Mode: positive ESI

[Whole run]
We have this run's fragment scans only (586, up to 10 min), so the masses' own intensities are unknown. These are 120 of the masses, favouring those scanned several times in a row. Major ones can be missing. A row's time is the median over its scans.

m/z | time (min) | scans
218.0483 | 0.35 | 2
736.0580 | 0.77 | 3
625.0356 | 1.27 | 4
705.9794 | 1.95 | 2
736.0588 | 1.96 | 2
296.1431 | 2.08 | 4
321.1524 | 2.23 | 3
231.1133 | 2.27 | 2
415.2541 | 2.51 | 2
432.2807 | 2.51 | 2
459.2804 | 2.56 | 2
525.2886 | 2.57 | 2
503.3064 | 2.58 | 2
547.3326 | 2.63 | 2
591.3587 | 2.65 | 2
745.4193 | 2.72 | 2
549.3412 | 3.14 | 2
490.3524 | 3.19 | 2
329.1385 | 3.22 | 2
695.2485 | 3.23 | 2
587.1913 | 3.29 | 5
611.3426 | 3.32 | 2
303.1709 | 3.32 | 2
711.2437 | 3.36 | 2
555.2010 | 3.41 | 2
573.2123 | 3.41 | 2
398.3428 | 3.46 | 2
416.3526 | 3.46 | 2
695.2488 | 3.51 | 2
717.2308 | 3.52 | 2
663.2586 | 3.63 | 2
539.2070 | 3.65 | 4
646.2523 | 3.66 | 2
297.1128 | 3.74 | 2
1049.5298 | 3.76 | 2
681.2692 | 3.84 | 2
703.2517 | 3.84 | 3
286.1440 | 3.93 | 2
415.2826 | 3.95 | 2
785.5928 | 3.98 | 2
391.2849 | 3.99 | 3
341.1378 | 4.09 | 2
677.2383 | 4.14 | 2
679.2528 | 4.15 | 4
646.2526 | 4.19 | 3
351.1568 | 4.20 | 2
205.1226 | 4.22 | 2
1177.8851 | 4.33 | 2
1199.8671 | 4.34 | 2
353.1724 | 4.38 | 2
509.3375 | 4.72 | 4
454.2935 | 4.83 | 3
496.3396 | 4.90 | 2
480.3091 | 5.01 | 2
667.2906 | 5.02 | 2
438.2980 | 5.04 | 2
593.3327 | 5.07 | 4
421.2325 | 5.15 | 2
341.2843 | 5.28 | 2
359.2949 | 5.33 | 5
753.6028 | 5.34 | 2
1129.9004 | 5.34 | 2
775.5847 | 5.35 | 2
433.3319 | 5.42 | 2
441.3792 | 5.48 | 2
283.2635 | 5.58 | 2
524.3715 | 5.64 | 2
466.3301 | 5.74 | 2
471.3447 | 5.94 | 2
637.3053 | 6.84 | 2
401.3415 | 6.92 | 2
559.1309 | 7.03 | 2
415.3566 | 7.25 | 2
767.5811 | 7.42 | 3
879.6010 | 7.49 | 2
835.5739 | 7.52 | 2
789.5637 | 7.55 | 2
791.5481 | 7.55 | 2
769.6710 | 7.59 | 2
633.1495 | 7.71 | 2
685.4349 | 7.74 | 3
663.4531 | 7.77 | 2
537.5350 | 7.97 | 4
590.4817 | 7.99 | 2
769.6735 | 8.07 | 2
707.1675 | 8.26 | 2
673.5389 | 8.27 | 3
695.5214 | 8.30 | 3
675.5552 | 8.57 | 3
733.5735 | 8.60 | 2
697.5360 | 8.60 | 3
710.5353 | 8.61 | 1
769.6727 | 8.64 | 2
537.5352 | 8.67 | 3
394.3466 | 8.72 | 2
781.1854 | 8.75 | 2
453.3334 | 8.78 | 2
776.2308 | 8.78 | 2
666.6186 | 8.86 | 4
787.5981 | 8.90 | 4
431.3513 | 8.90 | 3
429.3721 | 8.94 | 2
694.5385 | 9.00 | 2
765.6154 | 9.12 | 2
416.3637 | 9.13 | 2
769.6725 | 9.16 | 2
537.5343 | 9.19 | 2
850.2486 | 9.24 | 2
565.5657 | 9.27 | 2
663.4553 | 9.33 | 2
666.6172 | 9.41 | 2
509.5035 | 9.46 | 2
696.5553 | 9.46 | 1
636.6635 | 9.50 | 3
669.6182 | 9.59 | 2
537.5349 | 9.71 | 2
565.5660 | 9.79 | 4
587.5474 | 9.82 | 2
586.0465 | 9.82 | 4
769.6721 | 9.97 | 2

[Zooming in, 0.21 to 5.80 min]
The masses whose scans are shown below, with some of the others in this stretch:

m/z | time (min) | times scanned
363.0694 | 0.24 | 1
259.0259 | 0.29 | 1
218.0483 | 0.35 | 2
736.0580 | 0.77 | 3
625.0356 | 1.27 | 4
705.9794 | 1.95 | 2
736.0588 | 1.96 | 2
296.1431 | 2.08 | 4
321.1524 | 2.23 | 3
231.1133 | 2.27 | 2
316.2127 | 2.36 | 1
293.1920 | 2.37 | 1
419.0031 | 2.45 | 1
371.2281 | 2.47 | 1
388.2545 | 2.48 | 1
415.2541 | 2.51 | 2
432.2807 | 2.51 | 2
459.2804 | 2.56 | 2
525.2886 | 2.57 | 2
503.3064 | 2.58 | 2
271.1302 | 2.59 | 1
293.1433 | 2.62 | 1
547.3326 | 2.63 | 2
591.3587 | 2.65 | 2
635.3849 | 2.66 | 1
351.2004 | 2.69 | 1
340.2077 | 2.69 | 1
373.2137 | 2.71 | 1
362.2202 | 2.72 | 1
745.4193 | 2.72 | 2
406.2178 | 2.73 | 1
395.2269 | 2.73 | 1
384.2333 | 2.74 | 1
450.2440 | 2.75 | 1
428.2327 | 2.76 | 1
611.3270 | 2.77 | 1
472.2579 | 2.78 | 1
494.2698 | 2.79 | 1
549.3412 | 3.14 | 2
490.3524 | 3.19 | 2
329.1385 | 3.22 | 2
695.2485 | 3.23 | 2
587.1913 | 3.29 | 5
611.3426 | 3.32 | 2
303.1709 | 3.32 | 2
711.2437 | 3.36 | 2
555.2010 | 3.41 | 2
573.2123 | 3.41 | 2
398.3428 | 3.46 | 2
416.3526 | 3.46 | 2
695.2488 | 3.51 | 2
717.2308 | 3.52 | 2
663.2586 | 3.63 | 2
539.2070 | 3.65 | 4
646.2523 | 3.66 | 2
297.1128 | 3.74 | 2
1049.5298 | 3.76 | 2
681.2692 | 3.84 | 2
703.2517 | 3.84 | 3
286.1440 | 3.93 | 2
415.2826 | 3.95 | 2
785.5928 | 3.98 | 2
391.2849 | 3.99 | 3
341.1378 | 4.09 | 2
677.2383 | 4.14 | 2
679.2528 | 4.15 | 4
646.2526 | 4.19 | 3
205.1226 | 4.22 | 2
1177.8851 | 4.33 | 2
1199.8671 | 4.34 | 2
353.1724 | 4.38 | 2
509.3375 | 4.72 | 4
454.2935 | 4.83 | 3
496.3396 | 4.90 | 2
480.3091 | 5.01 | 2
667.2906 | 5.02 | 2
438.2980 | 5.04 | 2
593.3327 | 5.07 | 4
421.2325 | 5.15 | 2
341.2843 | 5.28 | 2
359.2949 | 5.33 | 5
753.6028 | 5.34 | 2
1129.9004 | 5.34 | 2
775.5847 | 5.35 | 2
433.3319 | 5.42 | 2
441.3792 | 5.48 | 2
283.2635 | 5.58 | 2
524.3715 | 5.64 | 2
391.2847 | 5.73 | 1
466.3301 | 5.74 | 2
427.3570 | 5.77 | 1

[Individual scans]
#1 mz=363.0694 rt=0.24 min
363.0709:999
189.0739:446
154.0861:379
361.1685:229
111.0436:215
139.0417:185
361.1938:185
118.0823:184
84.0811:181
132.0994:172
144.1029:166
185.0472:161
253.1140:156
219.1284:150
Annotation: By mass alone: 144.1029 C7H14NO2+, 84.0811 C5H10N+. Often a marker: 84.0811 (lysine or pipecolate immonium); isomers are possible. Formula: undetermined. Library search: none.

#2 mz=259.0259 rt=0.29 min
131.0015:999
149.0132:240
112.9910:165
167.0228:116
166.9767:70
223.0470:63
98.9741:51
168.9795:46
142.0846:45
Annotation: Reads as metal adduct ion.

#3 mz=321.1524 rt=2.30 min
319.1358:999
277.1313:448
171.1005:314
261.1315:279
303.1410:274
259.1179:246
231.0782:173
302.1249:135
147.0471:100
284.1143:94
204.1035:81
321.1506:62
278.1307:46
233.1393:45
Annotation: Neutral losses: H2O to 303.1410, C2H4O2 to 261.1315. Formula: undetermined. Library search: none.

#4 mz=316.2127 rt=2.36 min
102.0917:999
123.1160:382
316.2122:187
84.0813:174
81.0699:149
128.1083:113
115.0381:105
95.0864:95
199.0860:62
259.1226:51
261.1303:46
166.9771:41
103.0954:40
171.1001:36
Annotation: Likely formula C16H29NO5 ([M+H]+, ion C16H30NO5+). A better scan would help confirm this.
Assigned peaks: 316.2122 C16H30NO5+ (precursor); 123.1160 C9H15+; 115.0381 C5H7O3+; 102.0917 C5H12NO+; 95.0864 C7H11+; 84.0813 C5H10N+; 81.0699 C6H9+
Structure candidates for C16H29NO5 [M+H]+, most likely first: COC(=O)CCC(=O)OCCN1C(C)(C)CC(O)CC1(C)C: 0.17; none of these: 0.83

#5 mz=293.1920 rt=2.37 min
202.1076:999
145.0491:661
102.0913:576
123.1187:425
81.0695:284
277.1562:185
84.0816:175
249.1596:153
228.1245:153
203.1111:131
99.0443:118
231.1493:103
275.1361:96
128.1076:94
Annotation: By mass alone: 84.0816 C5H10N+, 81.0695 C6H9+. Often a marker: 84.0816 (lysine or pipecolate immonium); isomers are possible. Formula: undetermined. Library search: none.

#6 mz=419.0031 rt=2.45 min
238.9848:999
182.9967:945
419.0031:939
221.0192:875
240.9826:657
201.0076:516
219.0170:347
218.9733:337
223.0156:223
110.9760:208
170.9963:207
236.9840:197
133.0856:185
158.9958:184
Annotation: Likely Sucralose, OCC1OC(OC2(CCl)OC(CCl)C(O)C2O)C(O)C(O)C1Cl or a close isomer (C12H19Cl3O8, [M+Na]+). Class: Organooxygen compounds.
Assigned peaks: 419.0031 C12H19Cl3NaO8+ (precursor); 240.9826 C11H7Cl2O2+; 238.9848 C6H10Cl2NaO4+; 223.0156 C11H8ClO3+; 221.0192 C6H11ClNaO5+; 133.0856 C6H13O3+; 110.9760 C3H5Cl2+
Structure candidates for C12H19Cl3O8 [M+Na]+, most likely first: Sucralose, OCC1OC(OC2(CCl)OC(CCl)C(O)C2O)C(O)C(O)C1Cl: 0.31; OC1C(CCl)OC(OC2(CCl)OC(CCl)C(O)C2O)C(O)C1O: 0.18; OCC1OC(CCl)(OC2OC(CCl)C(Cl)C(O)C2O)C(O)C1O: 0.12; OCC1(OC2OC(CCl)C(Cl)C(O)C2O)OC(CCl)C(O)C1O: 0.11; CC1(OC2OC(CO)C(Cl)C(O)C2O)OC(C(Cl)Cl)C(O)C1O: 0.08; none of these: 0.20

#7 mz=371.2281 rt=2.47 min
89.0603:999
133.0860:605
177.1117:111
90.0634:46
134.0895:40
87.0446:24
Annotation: C16H34O9, seen as [M+H]+; assigned to Octaethylene glycol, OCCOCCOCCOCCOCCOCCOCCOCCO. Class: Organooxygen compounds.
Assigned peaks: 177.1117 C8H17O4+ from *CCOCCOCCOCCO; 133.0860 C6H13O3+ from *CCOCCOCCO; 89.0603 C4H9O2+ from *CCOCCO
Structure candidates for C16H34O9 [M+H]+, most likely first: Octaethylene glycol, OCCOCCOCCOCCOCCOCCOCCOCCO: 0.92; none of these: 0.08

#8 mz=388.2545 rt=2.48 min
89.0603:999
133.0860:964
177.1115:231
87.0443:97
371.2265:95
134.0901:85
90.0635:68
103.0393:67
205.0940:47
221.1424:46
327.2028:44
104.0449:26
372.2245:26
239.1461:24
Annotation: Appears at about the same time as scan 7, and together they fit one molecule, C16H34O9, as [M+H]+ there and [M+NH4]+ here. [M+NH4]+ of C16H34O9, probably Octaethylene glycol, OCCOCCOCCOCCOCCOCCOCCOCCO. Class: Organooxygen compounds.
Assigned peaks: 371.2265 C16H35O9+ (loss of NH3); 327.2028 C14H31O8+ from *OCCOCCOCCOCCOCCOCCOCCO; 177.1115 C8H17O4+ from *CCOCCOCCOCCO; 133.0860 C6H13O3+ from *CCOCCOCCO; 103.0393 C4H7O3+; 89.0603 C4H9O2+ from *CCOCCO; 87.0443 C4H7O2+
Structure candidates for C16H34O9 [M+NH4]+, most likely first: Octaethylene glycol, OCCOCCOCCOCCOCCOCCOCCOCCO: 0.89; none of these: 0.11

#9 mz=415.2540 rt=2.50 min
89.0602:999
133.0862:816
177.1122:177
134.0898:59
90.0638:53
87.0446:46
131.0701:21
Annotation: C18H38O10, seen as [M+H]+. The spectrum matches Nonaethylene glycol, OCCOCCOCCOCCOCCOCCOCCOCCOCCO (MSI level 2). Compound class: Organic oxygen compounds / Organooxygen compounds.
Assigned peaks: 177.1122 C8H17O4+ from *CCOCCOCCOCCO; 133.0862 C6H13O3+ from *CCOCCOCCO; 131.0701 C6H11O3+; 89.0602 C4H9O2+ from *CCOCCO; 87.0446 C4H7O2+

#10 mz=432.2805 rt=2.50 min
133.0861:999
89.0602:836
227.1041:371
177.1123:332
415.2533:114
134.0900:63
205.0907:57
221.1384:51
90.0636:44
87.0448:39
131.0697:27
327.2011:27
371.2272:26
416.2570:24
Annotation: Appears at about the same time as scan 9, and the two masses fit one molecule, C18H38O10, as [M+H]+ there and [M+NH4]+ here. [M+NH4]+ of C18H38O10, probably Nonaethylene glycol, OCCOCCOCCOCCOCCOCCOCCOCCOCCO. Class: Organooxygen compounds.
Assigned peaks: 415.2533 C18H39O10+ (loss of NH3); 221.1384 C10H21O5+ from *CCOCCOCCOCCOCCO; 177.1123 C8H17O4+ from *CCOCCOCCOCCO; 133.0861 C6H13O3+ from *CCOCCOCCO; 89.0602 C4H9O2+ from *CCOCCO
Structure candidates for C18H38O10 [M+NH4]+, most likely first: Nonaethylene glycol, OCCOCCOCCOCCOCCOCCOCCOCCOCCO: 0.86; none of these: 0.14

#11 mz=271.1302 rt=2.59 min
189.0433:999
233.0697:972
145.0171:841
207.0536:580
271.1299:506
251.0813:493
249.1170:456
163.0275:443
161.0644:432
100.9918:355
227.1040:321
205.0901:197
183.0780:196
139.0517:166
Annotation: Reads as calcium adduct ion (CaC9H24N2O3Na+).

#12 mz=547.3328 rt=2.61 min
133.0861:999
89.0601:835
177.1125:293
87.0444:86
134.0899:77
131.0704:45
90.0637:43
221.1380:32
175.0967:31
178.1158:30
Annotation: [M+H]+ of C24H50O13, probably dodecaethylene glycol, OCCOCCOCCOCCOCCOCCOCCOCCOCCOCCOCCOCCO. Class: Organooxygen compounds.
Assigned peaks: 177.1125 C8H17O4+ from *CCOCCOCCOCCO; 133.0861 C6H13O3+ from *CCOCCOCCO; 131.0704 C6H11O3+; 89.0601 C4H9O2+ from *CCOCCO; 87.0444 C4H7O2+
Structure candidates for C24H50O13 [M+H]+, most likely first: dodecaethylene glycol, OCCOCCOCCOCCOCCOCCOCCOCCOCCOCCOCCOCCO: 0.83; none of these: 0.17

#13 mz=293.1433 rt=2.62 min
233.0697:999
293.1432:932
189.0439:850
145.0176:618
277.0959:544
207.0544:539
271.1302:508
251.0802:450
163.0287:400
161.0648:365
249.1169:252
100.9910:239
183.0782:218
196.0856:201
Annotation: Reads as calcium adduct ion (CaC15H25O3+).

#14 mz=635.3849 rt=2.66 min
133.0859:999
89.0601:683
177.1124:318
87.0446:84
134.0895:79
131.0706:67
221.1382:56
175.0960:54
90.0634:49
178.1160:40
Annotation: [M+H]+ of C28H58O15, probably HO-PEG14-OH, OCCOCCOCCOCCOCCOCCOCCOCCOCCOCCOCCOCCOCCOCCO. Class: Organooxygen compounds.
Assigned peaks: 221.1382 C10H21O5+ from *CCOCCOCCOCCOCCO; 177.1124 C8H17O4+ from *CCOCCOCCOCCO; 175.0960 C8H15O4+; 133.0859 C6H13O3+ from *CCOCCOCCO; 131.0706 C6H11O3+; 89.0601 C4H9O2+ from *CCOCCO; 87.0446 C4H7O2+
Structure candidates for C28H58O15 [M+H]+, most likely first: HO-PEG14-OH, OCCOCCOCCOCCOCCOCCOCCOCCOCCOCCOCCOCCOCCOCCO: 0.82; none of these: 0.18

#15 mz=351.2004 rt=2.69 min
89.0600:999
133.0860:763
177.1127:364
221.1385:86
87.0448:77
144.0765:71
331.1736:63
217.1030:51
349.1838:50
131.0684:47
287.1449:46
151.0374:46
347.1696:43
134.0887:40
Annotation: By mass alone: 144.0765 C5H10N3O2+, 89.0600 C4H9O2+, 87.0448 C4H7O2+. Often a marker: 89.0600 (polyethylene glycol unit); isomers are possible. Tentative formulas, best first: C16H31O8+, score 0.26. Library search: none.

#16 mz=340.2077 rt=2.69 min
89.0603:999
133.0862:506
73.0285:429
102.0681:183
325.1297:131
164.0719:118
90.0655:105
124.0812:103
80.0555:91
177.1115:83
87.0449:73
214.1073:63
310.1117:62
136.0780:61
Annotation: By mass alone: 133.0862 C6H13O3+, 89.0603 C4H9O2+, 87.0449 C4H7O2+, 73.0285 C3H5O2+. Often a marker: 133.0862 (polyethylene glycol unit), 89.0603 (polyethylene glycol unit); isomers are possible. Formula: undetermined. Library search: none.

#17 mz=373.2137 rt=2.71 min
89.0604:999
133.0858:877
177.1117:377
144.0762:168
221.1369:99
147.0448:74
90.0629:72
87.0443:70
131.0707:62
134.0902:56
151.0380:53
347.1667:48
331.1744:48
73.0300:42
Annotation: Reads as magnesium adduct ion (MgC17H35NO4S+).

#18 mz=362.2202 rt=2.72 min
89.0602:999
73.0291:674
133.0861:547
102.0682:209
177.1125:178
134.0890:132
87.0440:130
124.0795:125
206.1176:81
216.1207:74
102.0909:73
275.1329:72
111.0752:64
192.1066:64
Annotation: By mass alone: 89.0602 C4H9O2+, 87.0440 C4H7O2+, 73.0291 C3H5O2+. Often a marker: 89.0602 (polyethylene glycol unit); isomers are possible. Formula: undetermined. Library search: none.

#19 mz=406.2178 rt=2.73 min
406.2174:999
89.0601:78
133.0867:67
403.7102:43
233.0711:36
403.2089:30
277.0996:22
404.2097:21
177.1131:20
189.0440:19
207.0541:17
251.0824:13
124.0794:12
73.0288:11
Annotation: By mass alone: 133.0867 C6H13O3+, 89.0601 C4H9O2+, 73.0288 C3H5O2+. Often a marker: 133.0867 (polyethylene glycol unit), 89.0601 (polyethylene glycol unit); isomers are possible. Formula: undetermined. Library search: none.

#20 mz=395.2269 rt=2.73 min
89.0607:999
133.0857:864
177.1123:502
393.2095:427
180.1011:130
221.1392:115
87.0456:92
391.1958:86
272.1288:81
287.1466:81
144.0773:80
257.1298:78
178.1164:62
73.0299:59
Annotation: Reads as magnesium adduct ion (MgC18H33N3O5+).

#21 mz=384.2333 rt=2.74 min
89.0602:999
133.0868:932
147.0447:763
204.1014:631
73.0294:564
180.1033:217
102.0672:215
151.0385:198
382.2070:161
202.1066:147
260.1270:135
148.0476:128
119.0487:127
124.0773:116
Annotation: By mass alone: 133.0868 C6H13O3+, 89.0602 C4H9O2+, 73.0294 C3H5O2+. Often a marker: 133.0868 (polyethylene glycol unit), 89.0602 (polyethylene glycol unit); isomers are possible. Formula: undetermined. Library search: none.

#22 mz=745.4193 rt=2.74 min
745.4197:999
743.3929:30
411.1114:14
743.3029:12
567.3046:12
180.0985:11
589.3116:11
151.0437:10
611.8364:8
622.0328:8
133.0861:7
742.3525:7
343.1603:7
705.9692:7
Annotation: Best ion formula, uncertain: C32H66NaO17+. This ion alone may not settle the call.

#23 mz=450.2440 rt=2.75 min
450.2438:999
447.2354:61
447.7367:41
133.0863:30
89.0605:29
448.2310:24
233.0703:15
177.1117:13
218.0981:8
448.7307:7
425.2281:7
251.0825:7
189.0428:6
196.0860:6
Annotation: By mass alone: 133.0863 C6H13O3+, 89.0605 C4H9O2+. Often a marker: 133.0863 (polyethylene glycol unit), 89.0605 (polyethylene glycol unit); isomers are possible. Formula: undetermined. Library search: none.

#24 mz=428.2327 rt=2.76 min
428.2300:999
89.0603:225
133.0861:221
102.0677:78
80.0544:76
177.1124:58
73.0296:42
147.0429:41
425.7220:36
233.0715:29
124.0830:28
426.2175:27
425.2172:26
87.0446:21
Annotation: By mass alone: 133.0861 C6H13O3+, 89.0603 C4H9O2+, 87.0446 C4H7O2+. Often a marker: 133.0861 (polyethylene glycol unit), 89.0603 (polyethylene glycol unit); isomers are possible. Formula: undetermined. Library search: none.

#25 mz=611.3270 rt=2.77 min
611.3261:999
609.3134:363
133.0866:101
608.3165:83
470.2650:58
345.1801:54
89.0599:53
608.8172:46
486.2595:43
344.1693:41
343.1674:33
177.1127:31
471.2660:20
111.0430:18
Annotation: By mass alone: 133.0866 C6H13O3+, 89.0599 C4H9O2+. Often a marker: 133.0866 (polyethylene glycol unit); isomers are possible. Formula: undetermined. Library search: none.

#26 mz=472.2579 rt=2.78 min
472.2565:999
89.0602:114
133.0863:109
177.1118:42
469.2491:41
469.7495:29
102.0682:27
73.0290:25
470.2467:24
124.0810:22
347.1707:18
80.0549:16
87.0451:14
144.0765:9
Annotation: By mass alone: 144.0765 C5H10N3O2+, 133.0863 C6H13O3+, 89.0602 C4H9O2+, 73.0290 C3H5O2+. Often a marker: 133.0863 (polyethylene glycol unit), 89.0602 (polyethylene glycol unit); isomers are possible. Formula: undetermined. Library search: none.

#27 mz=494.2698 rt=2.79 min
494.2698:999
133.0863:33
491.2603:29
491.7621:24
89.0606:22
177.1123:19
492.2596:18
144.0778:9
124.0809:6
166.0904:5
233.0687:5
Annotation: By mass alone: 133.0863 C6H13O3+, 89.0606 C4H9O2+. Often a marker: 133.0863 (polyethylene glycol unit), 89.0606 (polyethylene glycol unit); isomers are possible. Formula: undetermined. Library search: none.

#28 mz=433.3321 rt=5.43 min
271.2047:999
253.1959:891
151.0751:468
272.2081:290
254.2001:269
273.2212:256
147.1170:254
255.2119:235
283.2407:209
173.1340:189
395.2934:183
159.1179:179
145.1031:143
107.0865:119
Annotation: Likely formula C27H44O4 ([M+H]+, ion C27H45O4+).
Assigned peaks: 273.2212 C19H29O+; 271.2047 C19H27O+; 255.2119 C19H27+; 159.1179 C12H15+; 151.0751 C9H11O2+; 147.1170 C11H15+; 107.0865 C8H11+
Structure candidates for C27H44O4 [M+H]+, most likely first: Gitogenin, CC1CCC2(OC1)OC1CC3C4CCC5CC(O)C(O)CC5(C)C4CCC3(C)C1C2C: 0.39; Rockogenin, CC1CCC2(OC1)OC1CC3C4CCC5CC(O)CCC5(C)C4CC(O)C3(C)C1C2C: 0.07; Chlorogenin, CC1CCC2(OC1)OC1CC3C4CC(O)C5CC(O)CCC5(C)C4CCC3(C)C1C2C: 0.05; 5beta-spirostan-1beta,3alpha-diol, CC1CCC2(OC1)OC1CC3C4CCC5CC(O)CC(O)C5(C)C4CCC3(C)C1C2C: 0.04; none of these: 0.45

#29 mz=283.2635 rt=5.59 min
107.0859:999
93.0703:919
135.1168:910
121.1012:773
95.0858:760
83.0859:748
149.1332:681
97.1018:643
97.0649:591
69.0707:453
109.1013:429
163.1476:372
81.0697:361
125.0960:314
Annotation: Composition C18H35O2+; not identified further. Class: Fatty Acyls.
Assigned peaks: 149.1332 C11H17+; 135.1168 C10H15+; 125.0960 C8H13O+; 121.1012 C9H13+; 109.1013 C8H13+; 107.0859 C8H11+; 97.1018 C7H13+; 97.0649 C6H9O+; 95.0858 C7H11+; 93.0703 C7H9+; 83.0859 C6H11+; 81.0697 C6H9+; 69.0707 C5H9+

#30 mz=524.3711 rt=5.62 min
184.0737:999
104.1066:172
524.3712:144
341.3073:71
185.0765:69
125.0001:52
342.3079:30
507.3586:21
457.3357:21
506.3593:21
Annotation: LPC 18:0, C26H54NO7P, [M+H]+; lysophosphatidylcholine by its class-specific fragments.
Assigned peaks: 524.3712 C26H55NO7P+ (precursor); 184.0737 C5H15NO4P+; 125.0001 C2H6O4P+; 104.1066 C5H14NO+

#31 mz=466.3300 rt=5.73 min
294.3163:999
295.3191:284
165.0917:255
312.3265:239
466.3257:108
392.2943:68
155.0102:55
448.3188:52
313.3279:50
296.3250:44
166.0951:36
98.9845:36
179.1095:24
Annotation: Likely formula C23H48NO6P ([M+H]+, ion C23H49NO6P+). Class: Glycerophospholipids.
Assigned peaks: 466.3257 C23H49NO6P+ (precursor); 448.3188 C23H47NO5P+ (loss of H2O); 392.2943 C20H43NO4P+ (loss of C3H6O2); 312.3265 C20H42NO+; 294.3163 C20H40N+; 165.0917 C10H13O2+; 155.0102 C3H8O5P+
Structure candidates for C23H48NO6P [M+H]+, most likely first: CCCCCCCCC=CCCCCCCCCNCCOP(=O)(O)OCC(O)CO (in silico): 0.09; none of these: 0.91

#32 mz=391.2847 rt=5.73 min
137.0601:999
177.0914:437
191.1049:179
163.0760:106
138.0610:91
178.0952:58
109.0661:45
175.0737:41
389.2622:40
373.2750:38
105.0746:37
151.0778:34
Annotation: Likely formula C24H38O4 ([M+H]+, ion C24H39O4+).
Assigned peaks: 177.0914 C11H13O2+; 163.0760 C10H11O2+; 137.0601 C8H9O2+
Structure candidates for C24H38O4 [M+H]+, most likely first: Cc1cc(O)cc2c1OC(C)(CCCC(C)CCCC(C)CCC(=O)O)CC2 (in silico): 0.10; none of these: 0.90

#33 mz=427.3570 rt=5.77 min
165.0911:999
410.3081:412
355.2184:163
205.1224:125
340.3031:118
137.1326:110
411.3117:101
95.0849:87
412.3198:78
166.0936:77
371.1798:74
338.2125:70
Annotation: Best ion formula, uncertain: C29H47O2+. Class: Prenol lipids.
Assigned peaks: 205.1224 C13H17O2+; 165.0911 C10H13O2+; 137.1326 C10H17+; 95.0849 C7H11+

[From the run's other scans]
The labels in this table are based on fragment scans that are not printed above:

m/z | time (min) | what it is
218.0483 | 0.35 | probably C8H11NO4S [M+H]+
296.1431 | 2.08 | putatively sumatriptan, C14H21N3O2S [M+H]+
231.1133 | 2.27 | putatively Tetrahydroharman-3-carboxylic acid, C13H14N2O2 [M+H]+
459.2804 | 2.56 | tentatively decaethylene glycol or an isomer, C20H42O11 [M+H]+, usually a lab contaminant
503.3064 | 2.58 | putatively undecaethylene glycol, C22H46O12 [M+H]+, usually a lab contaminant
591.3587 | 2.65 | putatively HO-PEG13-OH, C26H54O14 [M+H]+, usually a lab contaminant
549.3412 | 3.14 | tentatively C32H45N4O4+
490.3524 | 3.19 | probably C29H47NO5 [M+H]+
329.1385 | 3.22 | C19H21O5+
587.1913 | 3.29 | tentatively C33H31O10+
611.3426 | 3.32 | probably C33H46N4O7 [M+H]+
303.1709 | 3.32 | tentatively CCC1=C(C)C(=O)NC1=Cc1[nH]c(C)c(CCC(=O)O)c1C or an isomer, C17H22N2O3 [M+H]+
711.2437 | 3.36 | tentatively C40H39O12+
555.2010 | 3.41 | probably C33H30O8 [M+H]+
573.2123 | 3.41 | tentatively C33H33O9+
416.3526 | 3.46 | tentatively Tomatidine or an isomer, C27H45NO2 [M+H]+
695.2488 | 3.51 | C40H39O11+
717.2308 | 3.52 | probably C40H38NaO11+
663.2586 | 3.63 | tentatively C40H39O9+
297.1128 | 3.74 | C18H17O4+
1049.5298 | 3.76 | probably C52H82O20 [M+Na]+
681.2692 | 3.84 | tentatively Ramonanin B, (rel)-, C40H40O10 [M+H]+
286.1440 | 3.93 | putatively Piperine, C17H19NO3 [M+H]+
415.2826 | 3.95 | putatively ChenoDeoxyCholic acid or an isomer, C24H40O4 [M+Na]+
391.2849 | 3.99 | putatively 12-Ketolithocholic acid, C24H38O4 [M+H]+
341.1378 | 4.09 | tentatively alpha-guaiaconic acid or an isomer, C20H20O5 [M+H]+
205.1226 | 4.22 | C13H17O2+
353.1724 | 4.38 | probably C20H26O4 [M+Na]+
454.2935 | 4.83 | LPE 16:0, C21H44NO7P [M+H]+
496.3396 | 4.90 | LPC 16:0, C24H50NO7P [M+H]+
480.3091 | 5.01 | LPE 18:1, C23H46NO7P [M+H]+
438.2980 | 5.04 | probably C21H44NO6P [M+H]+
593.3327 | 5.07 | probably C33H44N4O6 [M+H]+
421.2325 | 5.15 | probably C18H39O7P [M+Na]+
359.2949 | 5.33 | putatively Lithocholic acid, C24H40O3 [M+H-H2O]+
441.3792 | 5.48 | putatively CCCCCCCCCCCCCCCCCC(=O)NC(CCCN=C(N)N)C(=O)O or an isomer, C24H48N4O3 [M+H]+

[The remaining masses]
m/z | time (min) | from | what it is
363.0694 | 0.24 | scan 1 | not assigned
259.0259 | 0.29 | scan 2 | probably a metal adduct ion
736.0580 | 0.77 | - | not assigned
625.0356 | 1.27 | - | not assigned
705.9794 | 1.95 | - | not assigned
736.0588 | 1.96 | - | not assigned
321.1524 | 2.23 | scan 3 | not assigned
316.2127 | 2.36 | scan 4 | probably C16H29NO5 [M+H]+
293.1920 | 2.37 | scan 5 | not assigned
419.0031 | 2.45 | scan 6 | likely Sucralose or an isomer, C12H19Cl3O8 [M+Na]+
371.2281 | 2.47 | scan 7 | Octaethylene glycol, C16H34O9 [M+H]+, usually a lab contaminant
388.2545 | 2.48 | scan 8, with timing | probably [M+NH4]+ of the molecule that gives 371.2281 (Octaethylene glycol), usually a lab contaminant
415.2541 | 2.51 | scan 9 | putatively Nonaethylene glycol, C18H38O10 [M+H]+, usually a lab contaminant
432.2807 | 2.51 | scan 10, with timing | probably [M+NH4]+ of the molecule that gives 415.2541 (putatively Nonaethylene glycol), usually a lab contaminant
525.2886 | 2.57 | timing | probably [M+Na]+ of the molecule that gives 503.3064 (putatively undecaethylene glycol), usually a lab contaminant
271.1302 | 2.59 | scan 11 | probably a calcium adduct ion
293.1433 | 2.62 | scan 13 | probably a calcium adduct ion
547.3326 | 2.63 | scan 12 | likely dodecaethylene glycol, C24H50O13 [M+H]+, usually a lab contaminant
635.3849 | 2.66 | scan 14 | likely HO-PEG14-OH, C28H58O15 [M+H]+, usually a lab contaminant
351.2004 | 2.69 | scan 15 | not assigned
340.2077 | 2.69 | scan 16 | not assigned
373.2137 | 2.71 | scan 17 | probably a magnesium adduct ion
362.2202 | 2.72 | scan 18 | not assigned
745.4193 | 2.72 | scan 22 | tentatively C32H66NaO17+
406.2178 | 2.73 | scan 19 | not assigned
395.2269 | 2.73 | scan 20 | probably a magnesium adduct ion
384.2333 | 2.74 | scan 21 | not assigned
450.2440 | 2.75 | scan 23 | not assigned
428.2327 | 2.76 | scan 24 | not assigned
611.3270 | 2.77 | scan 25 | not assigned
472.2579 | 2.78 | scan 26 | not assigned
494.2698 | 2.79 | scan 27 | not assigned
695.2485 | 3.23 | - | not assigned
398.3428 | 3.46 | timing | probably [M+H-H2O]+ of the molecule that gives 416.3526 (tentatively Tomatidine or an isomer)
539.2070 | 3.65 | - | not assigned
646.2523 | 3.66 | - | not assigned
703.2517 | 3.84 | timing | probably [M+Na]+ of the molecule that gives 681.2692 (tentatively Ramonanin B, (rel)-)
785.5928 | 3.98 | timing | probably [2M+H]+ of the molecule that gives 415.2826 (putatively ChenoDeoxyCholic acid or an isomer)
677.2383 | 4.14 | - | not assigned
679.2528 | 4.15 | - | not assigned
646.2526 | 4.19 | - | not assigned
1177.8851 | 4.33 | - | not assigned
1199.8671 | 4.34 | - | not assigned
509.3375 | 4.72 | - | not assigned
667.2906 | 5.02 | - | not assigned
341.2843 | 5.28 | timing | probably [M+H-2H2O]+ of the molecule that gives 359.2949 (putatively Lithocholic acid)
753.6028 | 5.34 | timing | probably [2M+H]+ of the molecule that gives 359.2949 (putatively Lithocholic acid)
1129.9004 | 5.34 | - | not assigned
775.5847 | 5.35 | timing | probably [2M+Na]+ of the molecule that gives 359.2949 (putatively Lithocholic acid)
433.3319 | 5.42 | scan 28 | probably C27H44O4 [M+H]+
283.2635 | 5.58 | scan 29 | C18H35O2+
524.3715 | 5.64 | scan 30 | LPC 18:0, C26H54NO7P [M+H]+
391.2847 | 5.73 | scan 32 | probably C24H38O4 [M+H]+
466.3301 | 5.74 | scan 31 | probably C23H48NO6P [M+H]+
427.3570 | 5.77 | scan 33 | tentatively C29H47O2+

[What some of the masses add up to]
- At 2.47 min, 2 masses probably come from one molecule, Octaethylene glycol (C16H34O9), usually a lab contaminant: 371.2281 [M+H]+ and 388.2545 [M+NH4]+.
- At 2.51 min, 2 masses probably come from one molecule, putatively Nonaethylene glycol (C18H38O10), usually a lab contaminant: 415.2541 [M+H]+ and 432.2807 [M+NH4]+.
- At 2.58 min, 2 masses probably come from one molecule, putatively undecaethylene glycol (C22H46O12), usually a lab contaminant: 503.3064 [M+H]+ and 525.2886 [M+Na]+.
- At 3.46 min, 2 masses probably come from one molecule, tentatively Tomatidine or an isomer (C27H45NO2): 416.3526 [M+H]+ and 398.3428 [M+H-H2O]+.
- At 3.84 min, 2 masses probably come from one molecule, tentatively Ramonanin B, (rel)- (C40H40O10): 681.2692 [M+H]+ and 703.2517 [M+Na]+.
- At 3.95 min, 2 masses probably come from one molecule, putatively ChenoDeoxyCholic acid or an isomer (C24H40O4): 415.2826 [M+Na]+ and 785.5928 [2M+H]+.
- At 5.33 min, 4 masses probably come from one molecule, putatively Lithocholic acid (C24H40O3): 359.2949 [M+H-H2O]+, 341.2843 [M+H-2H2O]+, 753.6028 [2M+H]+ and 775.5847 [2M+Na]+.